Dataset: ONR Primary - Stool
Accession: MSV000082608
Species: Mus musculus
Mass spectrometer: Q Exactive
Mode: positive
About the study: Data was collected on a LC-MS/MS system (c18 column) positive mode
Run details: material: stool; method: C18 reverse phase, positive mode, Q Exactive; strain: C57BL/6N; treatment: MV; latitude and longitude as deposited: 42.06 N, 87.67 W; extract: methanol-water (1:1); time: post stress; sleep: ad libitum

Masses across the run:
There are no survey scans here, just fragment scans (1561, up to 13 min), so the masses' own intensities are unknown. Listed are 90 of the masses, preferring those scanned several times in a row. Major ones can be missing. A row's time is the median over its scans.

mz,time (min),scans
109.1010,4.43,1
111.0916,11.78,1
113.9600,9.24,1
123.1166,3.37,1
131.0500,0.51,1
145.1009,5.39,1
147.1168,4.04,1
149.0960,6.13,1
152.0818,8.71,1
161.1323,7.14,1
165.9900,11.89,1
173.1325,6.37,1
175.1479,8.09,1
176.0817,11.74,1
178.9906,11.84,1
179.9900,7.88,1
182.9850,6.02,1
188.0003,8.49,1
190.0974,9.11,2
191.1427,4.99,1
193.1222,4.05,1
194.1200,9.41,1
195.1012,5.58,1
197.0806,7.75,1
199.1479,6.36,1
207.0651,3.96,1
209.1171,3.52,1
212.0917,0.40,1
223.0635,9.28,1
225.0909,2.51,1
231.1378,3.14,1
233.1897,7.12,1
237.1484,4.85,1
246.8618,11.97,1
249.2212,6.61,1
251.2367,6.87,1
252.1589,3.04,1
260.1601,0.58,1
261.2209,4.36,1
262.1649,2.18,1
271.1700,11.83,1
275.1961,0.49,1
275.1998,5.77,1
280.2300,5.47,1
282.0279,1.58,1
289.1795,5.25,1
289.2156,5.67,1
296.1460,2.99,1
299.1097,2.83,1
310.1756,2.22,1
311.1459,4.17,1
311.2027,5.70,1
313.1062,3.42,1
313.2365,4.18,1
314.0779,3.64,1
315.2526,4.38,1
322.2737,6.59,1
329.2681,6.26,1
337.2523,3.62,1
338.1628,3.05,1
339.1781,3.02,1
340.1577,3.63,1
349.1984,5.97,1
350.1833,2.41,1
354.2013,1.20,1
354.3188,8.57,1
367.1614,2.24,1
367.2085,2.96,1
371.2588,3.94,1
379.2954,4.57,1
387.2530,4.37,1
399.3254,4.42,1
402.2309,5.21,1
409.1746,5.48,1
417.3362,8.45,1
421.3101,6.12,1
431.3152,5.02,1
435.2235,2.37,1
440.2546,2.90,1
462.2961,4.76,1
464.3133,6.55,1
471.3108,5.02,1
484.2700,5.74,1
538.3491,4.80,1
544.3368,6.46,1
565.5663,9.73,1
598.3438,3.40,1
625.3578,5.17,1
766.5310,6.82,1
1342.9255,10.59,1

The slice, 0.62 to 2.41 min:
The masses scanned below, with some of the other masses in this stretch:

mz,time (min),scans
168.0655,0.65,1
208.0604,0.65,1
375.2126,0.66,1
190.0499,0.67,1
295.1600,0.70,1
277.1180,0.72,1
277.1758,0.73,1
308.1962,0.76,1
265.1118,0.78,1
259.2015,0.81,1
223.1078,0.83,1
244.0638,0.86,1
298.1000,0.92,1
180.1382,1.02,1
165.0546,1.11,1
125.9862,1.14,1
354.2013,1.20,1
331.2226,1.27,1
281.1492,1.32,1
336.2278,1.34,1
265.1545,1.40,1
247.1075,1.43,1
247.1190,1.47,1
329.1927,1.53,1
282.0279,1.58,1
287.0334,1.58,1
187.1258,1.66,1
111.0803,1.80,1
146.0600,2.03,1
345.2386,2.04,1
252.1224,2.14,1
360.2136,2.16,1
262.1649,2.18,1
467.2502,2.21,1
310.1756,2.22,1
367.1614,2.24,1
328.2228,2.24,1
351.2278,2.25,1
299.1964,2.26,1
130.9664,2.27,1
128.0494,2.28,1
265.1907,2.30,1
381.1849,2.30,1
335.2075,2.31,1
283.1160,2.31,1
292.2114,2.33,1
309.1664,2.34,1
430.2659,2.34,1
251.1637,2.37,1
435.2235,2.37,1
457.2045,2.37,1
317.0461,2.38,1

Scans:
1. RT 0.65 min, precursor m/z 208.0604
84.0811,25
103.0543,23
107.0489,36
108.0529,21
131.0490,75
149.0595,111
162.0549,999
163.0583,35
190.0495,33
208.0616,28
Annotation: C10H10NO4+; most likely C10H9NO4 as [M+H]+. No structure assigned.

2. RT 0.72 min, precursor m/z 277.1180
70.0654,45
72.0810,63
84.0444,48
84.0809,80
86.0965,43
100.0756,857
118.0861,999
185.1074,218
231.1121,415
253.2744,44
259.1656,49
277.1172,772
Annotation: C14H17N2O4+; most likely C14H16N2O4 as [M+H]+. No structure assigned. A better scan would help confirm this.

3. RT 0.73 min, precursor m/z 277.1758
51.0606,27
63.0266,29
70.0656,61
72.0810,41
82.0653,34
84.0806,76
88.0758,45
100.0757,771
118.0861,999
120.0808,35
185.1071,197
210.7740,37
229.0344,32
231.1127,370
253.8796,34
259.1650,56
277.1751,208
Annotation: C12H25N2O5+; most likely C12H24N2O5 as [M+H]+. No structure assigned.

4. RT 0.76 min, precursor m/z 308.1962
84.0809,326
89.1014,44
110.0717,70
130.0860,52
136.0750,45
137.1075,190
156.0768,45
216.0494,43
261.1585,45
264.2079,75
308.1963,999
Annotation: The ion is C16H26N3O3+.

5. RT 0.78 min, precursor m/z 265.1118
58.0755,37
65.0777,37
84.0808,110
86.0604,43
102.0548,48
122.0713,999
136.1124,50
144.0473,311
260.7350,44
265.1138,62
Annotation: The ion is C12H17N4OS+.

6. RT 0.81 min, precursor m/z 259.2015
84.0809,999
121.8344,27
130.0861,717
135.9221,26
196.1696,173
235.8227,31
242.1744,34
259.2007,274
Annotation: Peaks explained: 196.1696 C12H22NO+, 130.0861 C6H12NO2+, 84.0809 C5H10N+. C13H27N2O3+; most likely C13H26N2O3 as [M+H]+. No structure assigned.

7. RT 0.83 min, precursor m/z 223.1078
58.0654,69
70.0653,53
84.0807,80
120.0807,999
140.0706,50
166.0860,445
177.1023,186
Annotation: [M+H]+ of C11H14N2O3: Glycyl-phenylalanine, NCC(=O)NC(Cc1ccccc1)C(=O)O, or an isomer much like it.

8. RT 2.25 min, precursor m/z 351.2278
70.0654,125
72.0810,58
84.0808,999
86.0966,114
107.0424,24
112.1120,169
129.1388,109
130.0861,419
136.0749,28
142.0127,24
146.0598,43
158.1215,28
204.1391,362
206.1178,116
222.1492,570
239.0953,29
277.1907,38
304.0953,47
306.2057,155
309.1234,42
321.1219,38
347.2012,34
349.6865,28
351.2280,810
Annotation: Ranked ion formulas (unconfirmed): C19H31N2O4+, score 0.64. If right, neutral C19H30N2O4, [M+H]+. If C19H31N2O4+: assigned ions: 222.1492 C13H20NO2+, 130.0861 C6H12NO2+, 84.0808 C5H10N+. Mass differences fit CH3NO to 306.2057.

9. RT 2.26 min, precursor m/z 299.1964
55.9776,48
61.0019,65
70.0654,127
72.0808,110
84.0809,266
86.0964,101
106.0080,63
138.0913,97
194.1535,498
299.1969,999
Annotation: Assigned product ions: 194.1535 C12H20NO+, 84.0809 C5H10N+, 70.0654 C4H8N+. Tentative composition C15H27N2O4+.

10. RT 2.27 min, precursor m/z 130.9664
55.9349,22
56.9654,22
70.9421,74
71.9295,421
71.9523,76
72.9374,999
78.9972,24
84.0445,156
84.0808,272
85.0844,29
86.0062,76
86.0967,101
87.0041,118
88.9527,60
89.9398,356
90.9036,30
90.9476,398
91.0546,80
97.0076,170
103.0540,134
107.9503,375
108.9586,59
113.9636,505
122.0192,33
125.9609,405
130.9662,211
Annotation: Reads as inorganic or metal-containing ion.

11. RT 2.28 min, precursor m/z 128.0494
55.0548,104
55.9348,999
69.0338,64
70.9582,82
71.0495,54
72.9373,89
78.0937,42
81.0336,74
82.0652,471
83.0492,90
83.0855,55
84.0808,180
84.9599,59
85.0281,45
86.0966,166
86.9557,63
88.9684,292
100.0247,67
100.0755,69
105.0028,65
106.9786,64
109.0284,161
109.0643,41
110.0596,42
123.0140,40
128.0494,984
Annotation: The ion is C9H6N+. This ion alone may not settle the call. Some main peaks are unassigned, so the spectrum may be mixed.

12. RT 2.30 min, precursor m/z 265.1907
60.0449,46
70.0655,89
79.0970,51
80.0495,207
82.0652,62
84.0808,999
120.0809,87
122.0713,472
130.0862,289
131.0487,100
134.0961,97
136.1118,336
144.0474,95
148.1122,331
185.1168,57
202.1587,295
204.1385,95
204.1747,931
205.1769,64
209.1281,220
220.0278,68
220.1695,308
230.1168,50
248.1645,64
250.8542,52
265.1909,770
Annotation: Fragment formulas: 204.1747 C14H22N+, 136.1118 C9H14N+, 84.0808 C5H10N+. Tentative composition C15H25N2O2+.

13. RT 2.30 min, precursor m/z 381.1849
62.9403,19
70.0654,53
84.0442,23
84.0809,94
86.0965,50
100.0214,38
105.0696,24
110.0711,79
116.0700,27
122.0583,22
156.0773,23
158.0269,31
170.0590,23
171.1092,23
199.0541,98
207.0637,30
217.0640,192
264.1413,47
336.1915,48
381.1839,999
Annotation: Low-mass fragments fit 116.0700 C5H10NO2+, 110.0711 C5H8N3+, 86.0965 C5H12N+, 84.0809 C5H10N+, 70.0654 C4H8N+. Possible markers: 110.0711 (histidine immonium), 86.0965 (leucine or isoleucine immonium), 84.0809 (lysine or pipecolate immonium).

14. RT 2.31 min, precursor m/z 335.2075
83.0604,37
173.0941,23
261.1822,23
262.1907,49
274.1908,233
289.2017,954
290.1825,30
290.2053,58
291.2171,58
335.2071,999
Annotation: Ranked ion formulas (unconfirmed): C17H27N4O3+, score 0.85; C16H31O7+, score 0.15. If right, neutral C17H26N4O3, [M+H]+. If C17H27N4O3+: fragment formulas: 289.2017 C16H25N4O+, 274.1908 C16H24N3O+. Mass differences fit CH2O2 to 289.2017.

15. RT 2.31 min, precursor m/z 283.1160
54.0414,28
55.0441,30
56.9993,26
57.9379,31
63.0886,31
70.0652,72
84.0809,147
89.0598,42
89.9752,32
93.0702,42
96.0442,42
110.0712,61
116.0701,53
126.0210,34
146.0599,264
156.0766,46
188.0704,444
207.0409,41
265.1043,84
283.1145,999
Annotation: Ranked ion formulas (unconfirmed): C13H16N4NaO2+, score 0.11. Low-mass fragments fit 156.0766 C6H10N3O2+, 116.0701 C5H10NO2+, 110.0712 C5H8N3+, 84.0809 C5H10N+, 70.0652 C4H8N+. Possible markers: 84.0809 (lysine or pipecolate immonium), 70.0652 (proline immonium).

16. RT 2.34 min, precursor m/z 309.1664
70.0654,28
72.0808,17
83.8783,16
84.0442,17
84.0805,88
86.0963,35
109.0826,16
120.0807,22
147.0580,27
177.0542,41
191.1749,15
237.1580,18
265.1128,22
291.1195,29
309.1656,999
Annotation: Low-mass fragments fit 86.0963 C5H12N+, 84.0805 C5H10N+, 84.0442 C4H6NO+, 72.0808 C4H10N+, 70.0654 C4H8N+. Possible markers: 86.0963 (leucine or isoleucine immonium), 84.0805 (lysine or pipecolate immonium), 84.0442 (glutamate or glutamine fragment).

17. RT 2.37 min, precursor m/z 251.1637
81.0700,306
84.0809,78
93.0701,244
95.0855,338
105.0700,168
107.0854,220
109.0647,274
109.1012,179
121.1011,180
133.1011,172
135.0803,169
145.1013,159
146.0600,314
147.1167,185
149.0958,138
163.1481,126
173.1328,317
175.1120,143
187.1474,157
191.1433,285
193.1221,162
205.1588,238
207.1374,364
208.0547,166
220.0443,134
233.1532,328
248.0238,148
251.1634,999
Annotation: Mass differences fit H2O to 233.1532, CH2O2 to 205.1588, C2H4O2 to 191.1433, CH2O2 + H2O to 187.1474. Low-mass fragments fit 173.1328 C13H17+, 109.0647 C7H9O+, 95.0855 C7H11+, 93.0701 C7H9+, 81.0700 C6H9+.

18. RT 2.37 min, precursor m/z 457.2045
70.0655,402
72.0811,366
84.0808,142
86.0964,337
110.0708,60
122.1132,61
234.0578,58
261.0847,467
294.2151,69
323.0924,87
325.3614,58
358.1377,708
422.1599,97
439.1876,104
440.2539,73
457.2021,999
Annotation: Low-mass fragments fit 110.0708 C5H8N3+, 86.0964 C5H12N+, 84.0808 C5H10N+, 72.0811 C4H10N+, 70.0655 C4H8N+. Possible markers: 86.0964 (leucine or isoleucine immonium), 84.0808 (lysine or pipecolate immonium), 70.0655 (proline immonium).

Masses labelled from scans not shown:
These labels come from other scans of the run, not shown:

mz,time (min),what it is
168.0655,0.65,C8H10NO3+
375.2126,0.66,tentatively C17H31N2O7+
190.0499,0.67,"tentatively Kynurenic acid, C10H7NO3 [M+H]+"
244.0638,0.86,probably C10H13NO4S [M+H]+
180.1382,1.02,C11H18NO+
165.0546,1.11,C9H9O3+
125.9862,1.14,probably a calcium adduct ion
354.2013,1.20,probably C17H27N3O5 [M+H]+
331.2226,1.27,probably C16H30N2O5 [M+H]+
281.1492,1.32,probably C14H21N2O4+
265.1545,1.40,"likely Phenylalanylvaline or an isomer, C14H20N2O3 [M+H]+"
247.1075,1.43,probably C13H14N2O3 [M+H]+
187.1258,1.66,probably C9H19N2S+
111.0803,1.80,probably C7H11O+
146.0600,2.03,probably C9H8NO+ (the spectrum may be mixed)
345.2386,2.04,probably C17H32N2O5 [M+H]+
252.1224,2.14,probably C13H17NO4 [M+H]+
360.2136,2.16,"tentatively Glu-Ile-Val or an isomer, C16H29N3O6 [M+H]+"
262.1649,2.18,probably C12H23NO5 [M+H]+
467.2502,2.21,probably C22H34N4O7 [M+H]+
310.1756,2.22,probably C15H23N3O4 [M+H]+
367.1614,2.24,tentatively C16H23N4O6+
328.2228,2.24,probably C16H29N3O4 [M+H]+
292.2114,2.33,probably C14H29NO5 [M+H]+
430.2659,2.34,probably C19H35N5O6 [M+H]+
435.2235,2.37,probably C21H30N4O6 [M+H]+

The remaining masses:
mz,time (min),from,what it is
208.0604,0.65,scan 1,probably C10H9NO4 [M+H]+
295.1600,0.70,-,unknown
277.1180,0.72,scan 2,probably C14H16N2O4 [M+H]+
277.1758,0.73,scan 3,probably C12H24N2O5 [M+H]+
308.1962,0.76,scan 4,C16H26N3O3+
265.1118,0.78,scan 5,C12H17N4OS+
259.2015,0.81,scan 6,probably C13H26N2O3 [M+H]+
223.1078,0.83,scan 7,"Glycyl-phenylalanine or an isomer, C11H14N2O3 [M+H]+"
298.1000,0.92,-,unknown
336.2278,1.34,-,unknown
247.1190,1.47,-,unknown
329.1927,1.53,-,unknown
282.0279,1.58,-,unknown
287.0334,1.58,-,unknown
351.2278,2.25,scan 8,unknown
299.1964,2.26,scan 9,tentatively C15H27N2O4+
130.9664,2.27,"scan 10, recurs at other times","probably an inorganic or metal-containing ion (perhaps background, or a peak's tail)"
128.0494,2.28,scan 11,probably C9H6N+ (the spectrum may be mixed)
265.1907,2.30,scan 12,tentatively C15H25N2O2+
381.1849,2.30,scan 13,unknown
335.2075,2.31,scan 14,unknown
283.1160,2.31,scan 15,unknown
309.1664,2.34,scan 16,unknown
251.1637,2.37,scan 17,unknown
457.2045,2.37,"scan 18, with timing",probably [M+Na]+ of the molecule that gives 435.2235 (C21H30N4O6)
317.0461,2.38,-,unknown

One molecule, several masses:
- At 2.37 min, 2 masses probably come from one molecule, C21H30N4O6: 435.2235 [M+H]+ and 457.2045 [M+Na]+.